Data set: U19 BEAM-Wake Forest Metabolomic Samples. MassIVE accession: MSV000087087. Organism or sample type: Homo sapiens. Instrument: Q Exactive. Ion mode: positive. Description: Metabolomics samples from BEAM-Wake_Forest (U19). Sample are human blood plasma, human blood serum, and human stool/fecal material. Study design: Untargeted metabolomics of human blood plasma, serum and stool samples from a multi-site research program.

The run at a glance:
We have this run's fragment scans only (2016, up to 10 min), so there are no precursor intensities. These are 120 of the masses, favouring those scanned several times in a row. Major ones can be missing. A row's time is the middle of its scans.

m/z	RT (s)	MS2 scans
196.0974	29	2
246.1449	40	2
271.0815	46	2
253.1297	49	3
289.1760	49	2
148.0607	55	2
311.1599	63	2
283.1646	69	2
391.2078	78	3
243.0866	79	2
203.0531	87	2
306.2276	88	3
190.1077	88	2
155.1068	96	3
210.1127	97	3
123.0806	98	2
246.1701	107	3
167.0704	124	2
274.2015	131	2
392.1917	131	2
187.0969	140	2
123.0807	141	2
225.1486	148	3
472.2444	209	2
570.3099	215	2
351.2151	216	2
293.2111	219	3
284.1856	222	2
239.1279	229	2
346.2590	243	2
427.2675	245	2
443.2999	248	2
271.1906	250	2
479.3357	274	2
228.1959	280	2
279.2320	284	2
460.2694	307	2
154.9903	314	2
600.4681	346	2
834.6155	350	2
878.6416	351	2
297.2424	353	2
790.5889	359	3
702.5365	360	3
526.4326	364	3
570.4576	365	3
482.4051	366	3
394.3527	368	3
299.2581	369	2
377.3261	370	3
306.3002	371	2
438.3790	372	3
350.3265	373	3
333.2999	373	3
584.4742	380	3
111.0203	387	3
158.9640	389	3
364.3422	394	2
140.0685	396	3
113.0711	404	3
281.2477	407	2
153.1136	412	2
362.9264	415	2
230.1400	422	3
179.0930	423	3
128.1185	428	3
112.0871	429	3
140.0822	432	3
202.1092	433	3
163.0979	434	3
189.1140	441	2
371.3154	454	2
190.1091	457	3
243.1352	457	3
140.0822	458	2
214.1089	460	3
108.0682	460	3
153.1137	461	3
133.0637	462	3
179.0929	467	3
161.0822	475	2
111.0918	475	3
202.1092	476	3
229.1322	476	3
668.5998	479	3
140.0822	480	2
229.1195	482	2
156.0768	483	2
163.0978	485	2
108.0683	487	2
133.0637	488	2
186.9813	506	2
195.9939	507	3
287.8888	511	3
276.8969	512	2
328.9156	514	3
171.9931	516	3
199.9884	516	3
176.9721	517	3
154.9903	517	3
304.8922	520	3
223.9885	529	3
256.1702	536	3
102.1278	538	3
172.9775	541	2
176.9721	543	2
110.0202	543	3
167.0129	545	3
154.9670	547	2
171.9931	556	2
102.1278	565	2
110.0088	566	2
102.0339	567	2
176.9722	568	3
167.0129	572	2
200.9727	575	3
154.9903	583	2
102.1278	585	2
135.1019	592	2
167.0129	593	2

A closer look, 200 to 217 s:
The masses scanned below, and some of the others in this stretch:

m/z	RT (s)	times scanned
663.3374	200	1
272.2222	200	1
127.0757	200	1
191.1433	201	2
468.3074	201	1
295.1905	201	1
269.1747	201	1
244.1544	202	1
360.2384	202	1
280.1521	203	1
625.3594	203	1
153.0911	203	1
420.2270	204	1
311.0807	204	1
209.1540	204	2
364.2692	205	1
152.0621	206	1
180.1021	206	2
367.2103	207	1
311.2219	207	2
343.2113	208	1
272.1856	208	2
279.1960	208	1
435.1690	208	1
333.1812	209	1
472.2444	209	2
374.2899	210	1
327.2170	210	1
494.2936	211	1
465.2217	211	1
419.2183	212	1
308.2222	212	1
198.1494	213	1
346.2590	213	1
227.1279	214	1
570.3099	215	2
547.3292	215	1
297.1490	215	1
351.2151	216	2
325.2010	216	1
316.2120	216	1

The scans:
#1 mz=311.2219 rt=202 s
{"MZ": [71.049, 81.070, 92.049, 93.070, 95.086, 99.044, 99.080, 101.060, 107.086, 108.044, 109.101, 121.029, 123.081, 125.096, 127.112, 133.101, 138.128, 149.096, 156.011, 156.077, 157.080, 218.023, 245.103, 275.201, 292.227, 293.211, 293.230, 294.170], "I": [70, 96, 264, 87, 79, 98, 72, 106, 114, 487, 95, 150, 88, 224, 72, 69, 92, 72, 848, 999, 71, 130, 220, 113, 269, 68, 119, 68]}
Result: The ion is C18H31O4+. A better scan would help confirm this.

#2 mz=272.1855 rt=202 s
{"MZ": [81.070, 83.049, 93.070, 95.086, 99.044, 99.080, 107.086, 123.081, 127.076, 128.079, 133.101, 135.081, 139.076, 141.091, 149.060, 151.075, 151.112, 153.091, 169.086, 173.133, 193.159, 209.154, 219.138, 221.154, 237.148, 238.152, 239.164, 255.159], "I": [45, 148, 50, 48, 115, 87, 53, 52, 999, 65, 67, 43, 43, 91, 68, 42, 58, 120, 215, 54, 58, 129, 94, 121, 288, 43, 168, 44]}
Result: The ion is C14H26NO4+.
Peaks:
- m/z 81.070 C6H9+ loss of C8H17NO4
- m/z 83.049 C5H7O+ loss of C9H19NO3
- m/z 93.070 C7H9+ loss of C7H17NO4
- m/z 95.086 C7H11+ loss of C7H15NO4
- m/z 99.044 C5H7O2+ loss of C9H19NO2
- m/z 99.080 C6H11O+ loss of C8H15NO3
- m/z 107.086 C8H11+ loss of C6H15NO4
- m/z 123.081 C8H11O+ loss of C6H15NO3
- m/z 127.076 C7H11O2+ loss of C7H15NO2
- m/z 133.101 C10H13+
- m/z 135.081 C9H11O+
- m/z 139.076 C8H11O2+ loss of C6H15NO2
- m/z 141.091 C8H13O2+ loss of C6H13NO2
- m/z 149.060 C9H9O2+
- m/z 151.112 C10H15O+ loss of C4H11NO3
- m/z 153.091 C9H13O2+ loss of C5H13NO2
- m/z 169.086 C9H13O3+ loss of C5H13NO
- m/z 173.133 C13H17+
- m/z 193.159 C13H21O+ loss of CH5NO3
- m/z 209.154 C13H21O2+ loss of CH5NO2
- m/z 219.138 C14H19O2+ loss of 2 H2O + NH3
- m/z 237.148 C14H21O3+ loss of H2O + NH3
- m/z 255.159 C14H23O4+ loss of NH3

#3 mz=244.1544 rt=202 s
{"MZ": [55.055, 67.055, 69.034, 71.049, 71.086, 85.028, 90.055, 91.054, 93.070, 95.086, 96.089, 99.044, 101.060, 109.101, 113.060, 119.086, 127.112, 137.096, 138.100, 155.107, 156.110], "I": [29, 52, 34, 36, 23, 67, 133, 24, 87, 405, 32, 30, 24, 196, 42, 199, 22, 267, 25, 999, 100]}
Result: The ion is C12H22NO4+.
Peaks:
- m/z 67.055 C5H7+ loss of C7H15NO4
- m/z 85.028 C4H5O2+ loss of C8H17NO2
- m/z 90.055 C3H8NO2+ loss of C9H14O2
- m/z 93.070 C7H9+ loss of C5H13NO4
- m/z 95.086 C7H11+ loss of C5H11NO4
- m/z 109.101 C8H13+ loss of C4H9NO4
- m/z 113.060 C6H9O2+ loss of C6H13NO2
- m/z 119.086 C9H11+
- m/z 137.096 C9H13O+ loss of C3H9NO3
- m/z 155.107 C9H15O2+ loss of C3H7NO2

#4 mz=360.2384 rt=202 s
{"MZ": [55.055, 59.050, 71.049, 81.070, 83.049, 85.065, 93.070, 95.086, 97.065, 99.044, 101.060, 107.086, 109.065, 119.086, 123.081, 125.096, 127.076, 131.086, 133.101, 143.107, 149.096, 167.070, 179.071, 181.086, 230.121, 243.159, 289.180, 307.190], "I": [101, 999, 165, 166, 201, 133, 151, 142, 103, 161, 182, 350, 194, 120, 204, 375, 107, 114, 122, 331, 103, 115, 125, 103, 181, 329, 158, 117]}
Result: Ion C18H34NO6+, likely [M+NH4]+ of C18H30O6; structure open.
Peaks:
- m/z 55.055 C4H7+
- m/z 59.050 C3H7O+
- m/z 71.049 C4H7O+
- m/z 81.070 C6H9+
- m/z 83.049 C5H7O+
- m/z 85.065 C5H9O+
- m/z 93.070 C7H9+
- m/z 95.086 C7H11+
- m/z 97.065 C6H9O+
- m/z 99.044 C5H7O2+
- m/z 101.060 C5H9O2+
- m/z 107.086 C8H11+
- m/z 109.065 C7H9O+
- m/z 119.086 C9H11+
- m/z 123.081 C8H11O+
- m/z 125.096 C8H13O+
- m/z 127.076 C7H11O2+
- m/z 131.086 C10H11+
- m/z 133.101 C10H13+
- m/z 143.107 C8H15O2+
- m/z 149.096 C10H13O+
- m/z 167.070 C9H11O3+
- m/z 179.071 C10H11O3+
- m/z 181.086 C10H13O3+
- m/z 243.159 C13H23O4+ loss of C5H11NO2
- m/z 289.180 C18H25O3+
- m/z 307.190 C18H27O4+ loss of 2 H2O + NH3

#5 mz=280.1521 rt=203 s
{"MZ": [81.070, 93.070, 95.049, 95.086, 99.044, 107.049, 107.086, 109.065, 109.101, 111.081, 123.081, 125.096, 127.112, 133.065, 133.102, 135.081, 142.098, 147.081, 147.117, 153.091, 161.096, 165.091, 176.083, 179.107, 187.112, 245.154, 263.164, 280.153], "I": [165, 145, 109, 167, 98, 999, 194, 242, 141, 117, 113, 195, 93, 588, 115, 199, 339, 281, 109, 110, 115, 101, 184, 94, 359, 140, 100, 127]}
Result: Ion C13H23NNaO4+, likely [M+Na]+ of C13H23NO4; structure open. Another ion of the same compound would help confirm this.
Peaks:
- m/z 81.070 C6H9+ loss of C7H14NNaO4
- m/z 93.070 C7H9+ loss of C6H14NNaO4
- m/z 95.049 C6H7O+ loss of C7H16NNaO3
- m/z 95.086 C7H11+ loss of C6H12NNaO4
- m/z 99.044 C5H7O2+ loss of C8H16NNaO2
- m/z 107.049 C7H7O+
- m/z 107.086 C8H11+ loss of C5H12NNaO4
- m/z 109.065 C7H9O+ loss of C6H14NNaO3
- m/z 109.101 C8H13+ loss of C5H10NNaO4
- m/z 111.081 C7H11O+ loss of C6H12NNaO3
- m/z 123.081 C8H11O+ loss of C5H12NNaO3
- m/z 125.096 C8H13O+ loss of C5H10NNaO3
- m/z 127.112 C8H15O+ loss of C5H8NNaO3
- m/z 133.065 C9H9O+
- m/z 133.102 C10H13+
- m/z 135.081 C9H11O+
- m/z 147.081 C10H11O+
- m/z 147.117 C11H15+
- m/z 153.091 C9H13O2+ loss of C4H10NNaO2
- m/z 161.096 C11H13O+
- m/z 165.091 C10H13O2+
- m/z 176.083 C11H12O2+•
- m/z 179.107 C11H15O2+
- m/z 187.112 C13H15O+
- m/z 280.153 C13H23NNaO4+ (precursor)

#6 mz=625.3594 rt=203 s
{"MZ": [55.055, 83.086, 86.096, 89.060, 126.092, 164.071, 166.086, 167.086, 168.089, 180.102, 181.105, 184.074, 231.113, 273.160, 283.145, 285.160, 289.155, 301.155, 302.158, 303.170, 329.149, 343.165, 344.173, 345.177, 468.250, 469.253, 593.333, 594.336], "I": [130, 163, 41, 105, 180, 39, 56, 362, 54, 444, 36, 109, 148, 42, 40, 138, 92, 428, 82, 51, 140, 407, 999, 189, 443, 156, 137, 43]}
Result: Ion C34H49N4O7+, likely [M+H]+ of C34H48N4O7; structure open. Class: Tetrapyrroles and derivatives.
Peaks:
- m/z 55.055 C4H7+
- m/z 83.086 C6H11+
- m/z 86.096 C5H12N+
- m/z 126.092 C7H12NO+
- m/z 166.086 C9H12NO2+
- m/z 167.086 C13H11+
- m/z 180.102 C10H14NO2+
- m/z 231.113 C13H15N2O2+
- m/z 273.160 C16H21N2O2+
- m/z 283.145 C17H19N2O2+
- m/z 285.160 C17H21N2O2+
- m/z 289.155 C16H21N2O3+
- m/z 301.155 C17H21N2O3+
- m/z 303.170 C17H23N2O3+
- m/z 329.149 C18H21N2O4+
- m/z 343.165 C19H23N2O4+
- m/z 344.173 C19H24N2O4+•
- m/z 468.250 C26H34N3O5+ loss of C8H15NO2
- m/z 593.333 C33H45N4O6+ loss of CH4O

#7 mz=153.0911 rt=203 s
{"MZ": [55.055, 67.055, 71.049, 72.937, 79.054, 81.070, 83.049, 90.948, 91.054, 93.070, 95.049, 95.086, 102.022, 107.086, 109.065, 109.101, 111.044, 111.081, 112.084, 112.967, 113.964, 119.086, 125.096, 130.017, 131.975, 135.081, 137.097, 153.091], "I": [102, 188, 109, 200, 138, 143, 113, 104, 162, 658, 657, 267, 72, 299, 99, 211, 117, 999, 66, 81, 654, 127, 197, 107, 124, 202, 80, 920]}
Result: The ion is C9H13O2+.
Peaks:
- m/z 55.055 C4H7+ loss of C5H6O2
- m/z 67.055 C5H7+ loss of C4H6O2
- m/z 71.049 C4H7O+ loss of C5H6O
- m/z 79.054 C6H7+ loss of C3H6O2
- m/z 81.070 C6H9+ loss of C3H4O2
- m/z 83.049 C5H7O+ loss of C4H6O
- m/z 91.054 C7H7+ loss of C2H6O2
- m/z 93.070 C7H9+ loss of C2H4O2
- m/z 95.049 C6H7O+ loss of C3H6O
- m/z 95.086 C7H11+ loss of C2H2O2
- m/z 107.086 C8H11+ loss of CH2O2
- m/z 109.065 C7H9O+ loss of C2H4O
- m/z 109.101 C8H13+ loss of CO2
- m/z 111.044 C6H7O2+ loss of C3H6
- m/z 111.081 C7H11O+ loss of C2H2O
- m/z 125.096 C8H13O+ loss of CO
- m/z 135.081 C9H11O+ loss of H2O
- m/z 153.091 C9H13O2+ (precursor)

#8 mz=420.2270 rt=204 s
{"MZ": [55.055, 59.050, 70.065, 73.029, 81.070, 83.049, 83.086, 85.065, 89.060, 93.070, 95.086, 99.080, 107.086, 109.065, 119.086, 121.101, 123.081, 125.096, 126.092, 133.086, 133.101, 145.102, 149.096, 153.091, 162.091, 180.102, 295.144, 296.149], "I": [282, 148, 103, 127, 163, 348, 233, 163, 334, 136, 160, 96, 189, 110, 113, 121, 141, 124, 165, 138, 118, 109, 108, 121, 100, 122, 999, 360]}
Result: Best ion formula, uncertain: C25H30N3O3+. A better scan would help confirm this.
Peaks:
- m/z 55.055 C4H7+
- m/z 59.050 C3H7O+
- m/z 70.065 C4H8N+
- m/z 73.029 C3H5O2+
- m/z 81.070 C6H9+
- m/z 83.049 C5H7O+
- m/z 83.086 C6H11+
- m/z 85.065 C5H9O+
- m/z 93.070 C7H9+
- m/z 95.086 C7H11+
- m/z 99.080 C6H11O+
- m/z 107.086 C8H11+
- m/z 109.065 C7H9O+
- m/z 119.086 C9H11+
- m/z 121.101 C9H13+
- m/z 123.081 C8H11O+
- m/z 125.096 C8H13O+
- m/z 126.092 C7H12NO+
- m/z 133.101 C10H13+
- m/z 145.102 C11H13+
- m/z 149.096 C10H13O+
- m/z 153.091 C9H13O2+
- m/z 162.091 C10H12NO+
- m/z 180.102 C10H14NO2+
- m/z 295.144 C18H19N2O2+ loss of C7H11NO

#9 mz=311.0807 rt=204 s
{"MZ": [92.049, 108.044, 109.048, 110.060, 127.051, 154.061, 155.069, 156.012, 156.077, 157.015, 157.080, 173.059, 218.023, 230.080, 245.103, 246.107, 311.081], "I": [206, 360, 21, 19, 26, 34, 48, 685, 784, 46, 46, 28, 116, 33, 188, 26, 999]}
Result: [M+H]+ of Sulfadimethoxine (C12H14N4O4S); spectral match. O(C)c1cc(NS(=O)(=O)c2ccc(N)cc2)nc(OC)n1 Could also be Sulfadoxine (COc1ncnc(NS(=O)(=O)c2ccc(N)cc2)c1OC). (Benzenoids / Benzene and substituted derivatives).
Peaks:
- m/z 92.049 C6H6N+
- m/z 108.044 C6H6NO+
- m/z 110.060 C6H8NO+
- m/z 127.051 C5H7N2O2+ loss of C7H8N2O2S
- m/z 154.061 C6H8N3O2+ loss of C6H7NO2S
- m/z 156.012 C6H6NO2S+ loss of C6H9N3O2
- m/z 156.077 C6H10N3O2+ loss of C6H5NO2S
- m/z 218.023 C6H8N3O4S+ loss of C6H7N
- m/z 245.103 C12H13N4O2+ loss of H2O2S
- m/z 311.081 C12H15N4O4S+ (precursor)

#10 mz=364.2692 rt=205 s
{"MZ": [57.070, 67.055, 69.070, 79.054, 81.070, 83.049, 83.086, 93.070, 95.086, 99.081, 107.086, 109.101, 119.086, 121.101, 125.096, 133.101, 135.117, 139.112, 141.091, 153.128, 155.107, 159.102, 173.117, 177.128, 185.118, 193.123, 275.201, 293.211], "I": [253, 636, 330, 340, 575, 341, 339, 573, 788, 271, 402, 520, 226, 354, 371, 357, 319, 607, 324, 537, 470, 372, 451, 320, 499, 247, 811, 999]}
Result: Ion C18H38NO6+, likely [M+NH4]+ of C18H34O6; structure open. Class: Fatty Acyls.
Peaks:
- m/z 57.070 C4H9+
- m/z 67.055 C5H7+
- m/z 69.070 C5H9+
- m/z 79.054 C6H7+
- m/z 81.070 C6H9+
- m/z 83.049 C5H7O+
- m/z 83.086 C6H11+
- m/z 93.070 C7H9+
- m/z 95.086 C7H11+
- m/z 99.081 C6H11O+
- m/z 107.086 C8H11+
- m/z 109.101 C8H13+
- m/z 119.086 C9H11+
- m/z 121.101 C9H13+
- m/z 125.096 C8H13O+
- m/z 133.101 C10H13+
- m/z 135.117 C10H15+
- m/z 139.112 C9H15O+
- m/z 141.091 C8H13O2+
- m/z 153.128 C10H17O+
- m/z 155.107 C9H15O2+
- m/z 159.102 C8H15O3+
- m/z 173.117 C9H17O3+ loss of C9H21NO3
- m/z 177.128 C12H17O+
- m/z 185.118 C10H17O3+
- m/z 193.123 C12H17O2+
- m/z 275.201 C18H27O2+
- m/z 293.211 C18H29O3+

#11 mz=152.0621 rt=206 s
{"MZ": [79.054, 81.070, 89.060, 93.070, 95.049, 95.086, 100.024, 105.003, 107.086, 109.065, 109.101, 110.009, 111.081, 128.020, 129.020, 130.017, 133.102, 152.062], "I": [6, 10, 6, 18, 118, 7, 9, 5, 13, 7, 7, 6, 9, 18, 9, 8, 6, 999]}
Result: Fragments with one fitting formula: 89.060 C4H9O2+. Formula: undetermined. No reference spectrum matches.

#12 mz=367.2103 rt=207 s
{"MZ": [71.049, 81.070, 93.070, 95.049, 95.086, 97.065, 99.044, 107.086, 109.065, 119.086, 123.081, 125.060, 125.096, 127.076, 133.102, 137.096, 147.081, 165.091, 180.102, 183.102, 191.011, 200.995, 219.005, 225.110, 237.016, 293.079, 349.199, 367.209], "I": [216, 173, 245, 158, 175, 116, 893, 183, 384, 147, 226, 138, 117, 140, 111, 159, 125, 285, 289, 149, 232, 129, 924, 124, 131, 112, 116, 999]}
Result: Best ion formula, uncertain: C18H32NaO6+.
Peaks:
- m/z 71.049 C4H7O+
- m/z 81.070 C6H9+
- m/z 93.070 C7H9+
- m/z 95.049 C6H7O+
- m/z 95.086 C7H11+
- m/z 97.065 C6H9O+
- m/z 99.044 C5H7O2+
- m/z 107.086 C8H11+
- m/z 109.065 C7H9O+
- m/z 119.086 C9H11+
- m/z 123.081 C8H11O+
- m/z 125.060 C7H9O2+
- m/z 125.096 C8H13O+
- m/z 127.076 C7H11O2+
- m/z 133.102 C10H13+
- m/z 137.096 C9H13O+
- m/z 147.081 C10H11O+
- m/z 165.091 C10H13O2+
- m/z 183.102 C10H15O3+ loss of C8H17NaO3
- m/z 225.110 C10H18NaO4+ loss of C8H14O2
- m/z 349.199 C18H30NaO5+ loss of H2O
- m/z 367.209 C18H32NaO6+ (precursor)

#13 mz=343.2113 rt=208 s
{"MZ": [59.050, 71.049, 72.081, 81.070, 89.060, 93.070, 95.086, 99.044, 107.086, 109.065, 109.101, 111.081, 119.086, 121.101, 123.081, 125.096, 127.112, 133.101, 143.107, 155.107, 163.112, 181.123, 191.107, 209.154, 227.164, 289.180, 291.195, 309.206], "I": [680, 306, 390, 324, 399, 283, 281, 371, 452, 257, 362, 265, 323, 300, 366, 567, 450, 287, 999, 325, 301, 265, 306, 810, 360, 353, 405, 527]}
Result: Best ion formula, uncertain: C18H31O6+.
Peaks:
- m/z 59.050 C3H7O+
- m/z 71.049 C4H7O+
- m/z 81.070 C6H9+
- m/z 89.060 C4H9O2+
- m/z 93.070 C7H9+
- m/z 95.086 C7H11+
- m/z 99.044 C5H7O2+
- m/z 107.086 C8H11+
- m/z 109.065 C7H9O+
- m/z 109.101 C8H13+
- m/z 111.081 C7H11O+
- m/z 119.086 C9H11+
- m/z 121.101 C9H13+
- m/z 123.081 C8H11O+
- m/z 125.096 C8H13O+
- m/z 127.112 C8H15O+
- m/z 133.101 C10H13+
- m/z 143.107 C8H15O2+
- m/z 155.107 C9H15O2+ loss of C9H16O4
- m/z 163.112 C11H15O+ loss of C7H16O5
- m/z 181.123 C11H17O2+ loss of C7H14O4
- m/z 209.154 C13H21O2+ loss of C5H10O4
- m/z 227.164 C13H23O3+ loss of C5H8O3
- m/z 289.180 C18H25O3+ loss of 3 H2O

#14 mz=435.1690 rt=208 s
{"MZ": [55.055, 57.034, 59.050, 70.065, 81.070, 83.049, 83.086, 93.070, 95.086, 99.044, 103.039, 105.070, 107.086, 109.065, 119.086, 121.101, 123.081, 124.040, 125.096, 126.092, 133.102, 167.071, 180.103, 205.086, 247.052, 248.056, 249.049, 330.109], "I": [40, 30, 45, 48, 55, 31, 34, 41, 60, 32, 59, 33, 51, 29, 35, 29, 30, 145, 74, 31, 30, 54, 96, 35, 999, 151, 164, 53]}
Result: Best ion formula, uncertain: C18H28NO11+. The selected precursor is its M+1 isotope peak.

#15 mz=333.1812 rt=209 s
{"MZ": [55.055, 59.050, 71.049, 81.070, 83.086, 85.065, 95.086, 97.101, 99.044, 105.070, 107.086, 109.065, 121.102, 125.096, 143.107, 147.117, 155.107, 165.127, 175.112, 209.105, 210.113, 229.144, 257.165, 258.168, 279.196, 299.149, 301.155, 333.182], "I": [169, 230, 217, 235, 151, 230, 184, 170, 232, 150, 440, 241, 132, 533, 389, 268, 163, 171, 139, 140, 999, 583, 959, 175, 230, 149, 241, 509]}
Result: Ion C18H25N2O4+, likely [M+H]+ of C18H24N2O4; structure open. A better scan would help confirm this.
Peaks:
- m/z 55.055 C4H7+
- m/z 59.050 C3H7O+
- m/z 71.049 C4H7O+
- m/z 81.070 C6H9+
- m/z 83.086 C6H11+
- m/z 85.065 C5H9O+
- m/z 95.086 C7H11+
- m/z 97.101 C7H13+
- m/z 99.044 C5H7O2+
- m/z 105.070 C8H9+
- m/z 107.086 C8H11+
- m/z 109.065 C7H9O+
- m/z 121.102 C9H13+
- m/z 125.096 C8H13O+
- m/z 143.107 C8H15O2+ loss of C10H10N2O2
- m/z 147.117 C11H15+ loss of C7H10N2O4
- m/z 155.107 C9H15O2+ loss of C9H10N2O2
- m/z 165.127 C11H17O+ loss of C7H8N2O3
- m/z 175.112 C12H15O+ loss of C6H10N2O3
- m/z 209.105 C11H15NO3+•
- m/z 210.113 C11H16NO3+ loss of C7H9NO
- m/z 229.144 C12H21O4+ loss of C6H4N2
- m/z 257.165 C16H21N2O+ loss of C2H4O3
- m/z 301.155 C17H21N2O3+ loss of CH4O
- m/z 333.182 C18H25N2O4+ (precursor)

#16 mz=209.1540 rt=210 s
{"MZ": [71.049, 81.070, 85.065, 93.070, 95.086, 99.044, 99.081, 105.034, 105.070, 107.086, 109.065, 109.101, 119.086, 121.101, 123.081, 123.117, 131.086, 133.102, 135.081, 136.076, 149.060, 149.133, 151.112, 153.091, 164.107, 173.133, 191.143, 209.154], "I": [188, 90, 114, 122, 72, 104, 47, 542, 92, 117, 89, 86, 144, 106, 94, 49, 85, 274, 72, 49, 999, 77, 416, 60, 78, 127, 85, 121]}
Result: Ion C13H21O2+, likely [M+H]+ of C13H20O2; structure open.
Structure candidates for C13H20O2 [M+H]+, most likely first:
- CC(=O)C=CC12OC1(C)CCCC2(C)C 0.13
- CC1=CC(=O)CC(C)(C)C1C=CC(C)O 0.06
- not listed 0.81
Peaks:
- m/z 71.049 C4H7O+ loss of C9H14O
- m/z 81.070 C6H9+ loss of C7H12O2
- m/z 85.065 C5H9O+ loss of C8H12O
- m/z 93.070 C7H9+ loss of C6H12O2
- m/z 95.086 C7H11+ loss of C6H10O2
- m/z 99.044 C5H7O2+ loss of C8H14
- m/z 99.081 C6H11O+ loss of C7H10O
- m/z 105.034 C7H5O+
- m/z 105.070 C8H9+ loss of C5H12O2
- m/z 107.086 C8H11+ loss of C5H10O2
- m/z 109.065 C7H9O+ loss of C6H12O
- m/z 109.101 C8H13+ loss of C5H8O2
- m/z 119.086 C9H11+ loss of C4H10O2
- m/z 121.101 C9H13+ loss of C4H8O2
- m/z 123.081 C8H11O+ loss of C5H10O
- m/z 123.117 C9H15+ loss of C4H6O2
- m/z 131.086 C10H11+
- m/z 133.102 C10H13+ loss of C3H8O2
- m/z 135.081 C9H11O+ loss of C4H10O
- m/z 149.133 C11H17+ loss of C2H4O2
- m/z 151.112 C10H15O+ loss of C3H6O
- m/z 153.091 C9H13O2+ loss of C4H8
- m/z 173.133 C13H17+ loss of 2 H2O
- m/z 191.143 C13H19O+ loss of H2O
- m/z 209.154 C13H21O2+ (precursor)

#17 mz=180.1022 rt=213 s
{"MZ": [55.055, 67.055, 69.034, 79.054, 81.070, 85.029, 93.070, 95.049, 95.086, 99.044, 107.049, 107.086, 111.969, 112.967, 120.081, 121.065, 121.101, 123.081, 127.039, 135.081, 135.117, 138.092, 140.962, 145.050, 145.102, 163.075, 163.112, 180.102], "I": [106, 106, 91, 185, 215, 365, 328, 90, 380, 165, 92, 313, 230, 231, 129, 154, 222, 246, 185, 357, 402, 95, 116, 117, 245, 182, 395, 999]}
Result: Neutral losses: NH3 to 163.075, C2H2O to 138.092, CH3NO to 135.081, C2H4O2 to 120.081. Fragments with one fitting formula: 138.092 C8H12NO+, 135.081 C9H11O+, 123.081 C8H11O+, 121.101 C9H13+, 121.065 C8H9O+, 120.081 C8H10N+, 107.086 C8H11+, 107.049 C7H7O+, 99.044 C5H7O2+, 95.086 C7H11+, 95.049 C6H7O+, 93.070 C7H9+, 85.029 C4H5O2+, 81.070 C6H9+, 79.054 C6H7+, 69.034 C4H5O+, 67.055 C5H7+, 55.055 C4H7+. Formula: undetermined. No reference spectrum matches.

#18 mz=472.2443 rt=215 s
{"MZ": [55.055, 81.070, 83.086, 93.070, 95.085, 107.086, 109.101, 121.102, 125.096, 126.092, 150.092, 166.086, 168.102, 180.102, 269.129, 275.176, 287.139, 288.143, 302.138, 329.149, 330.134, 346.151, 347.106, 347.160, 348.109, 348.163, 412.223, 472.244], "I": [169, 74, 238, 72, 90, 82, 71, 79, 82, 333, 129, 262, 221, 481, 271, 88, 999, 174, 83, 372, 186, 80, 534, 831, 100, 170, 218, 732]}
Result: Best ion formula, uncertain: C25H34N3O6+.
Peaks:
- m/z 55.055 C4H7+
- m/z 81.070 C6H9+
- m/z 83.086 C6H11+
- m/z 93.070 C7H9+
- m/z 95.085 C7H11+
- m/z 107.086 C8H11+
- m/z 109.101 C8H13+
- m/z 121.102 C9H13+
- m/z 125.096 C8H13O+
- m/z 126.092 C7H12NO+
- m/z 150.092 C9H12NO+
- m/z 166.086 C9H12NO2+
- m/z 168.102 C9H14NO2+
- m/z 180.102 C10H14NO2+
- m/z 269.129 C16H17N2O2+
- m/z 275.176 C16H23N2O2+ loss of C9H11NO4
- m/z 287.139 C16H19N2O3+ loss of C9H15NO3
- m/z 302.138 C17H20NO4+ loss of C8H14N2O2
- m/z 329.149 C18H21N2O4+ loss of C7H13NO2
- m/z 330.134 C18H20NO5+ loss of C7H14N2O
- m/z 347.160 C18H23N2O5+ loss of C7H11NO
- m/z 412.223 C23H30N3O4+ loss of C2H4O2
- m/z 472.244 C25H34N3O6+ (precursor)

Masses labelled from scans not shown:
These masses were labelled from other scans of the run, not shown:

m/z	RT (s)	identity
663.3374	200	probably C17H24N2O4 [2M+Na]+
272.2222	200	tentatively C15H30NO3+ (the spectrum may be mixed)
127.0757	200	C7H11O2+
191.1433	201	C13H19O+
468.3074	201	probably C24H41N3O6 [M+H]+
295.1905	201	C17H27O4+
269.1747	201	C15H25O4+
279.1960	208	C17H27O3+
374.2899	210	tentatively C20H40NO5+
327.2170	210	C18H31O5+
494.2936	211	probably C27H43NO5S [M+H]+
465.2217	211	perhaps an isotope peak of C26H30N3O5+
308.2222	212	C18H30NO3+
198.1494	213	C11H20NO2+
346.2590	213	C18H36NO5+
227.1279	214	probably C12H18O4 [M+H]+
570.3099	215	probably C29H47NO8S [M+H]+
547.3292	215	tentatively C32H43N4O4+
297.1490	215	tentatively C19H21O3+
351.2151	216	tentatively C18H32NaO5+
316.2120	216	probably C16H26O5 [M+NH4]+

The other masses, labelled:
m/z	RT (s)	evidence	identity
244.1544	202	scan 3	C12H22NO4+
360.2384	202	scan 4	probably C18H30O6 [M+NH4]+
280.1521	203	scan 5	probably C13H23NO4 [M+Na]+
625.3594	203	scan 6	probably C34H48N4O7 [M+H]+
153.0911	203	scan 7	C9H13O2+
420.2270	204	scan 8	tentatively C25H30N3O3+
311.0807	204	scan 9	putatively Sulfadimethoxine or an isomer, C12H14N4O4S [M+H]+, often an added standard
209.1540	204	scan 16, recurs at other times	probably C13H20O2 [M+H]+ (perhaps background, or a peak's tail)
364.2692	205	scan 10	probably C18H34O6 [M+NH4]+
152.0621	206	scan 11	no label
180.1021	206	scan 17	no label
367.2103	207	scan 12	tentatively C18H32NaO6+
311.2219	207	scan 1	probably C18H31O4+
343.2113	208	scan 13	tentatively C18H31O6+
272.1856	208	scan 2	C14H26NO4+
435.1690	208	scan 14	perhaps an isotope peak of C18H28NO11+
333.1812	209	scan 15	probably C18H24N2O4 [M+H]+
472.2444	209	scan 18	tentatively C25H34N3O6+
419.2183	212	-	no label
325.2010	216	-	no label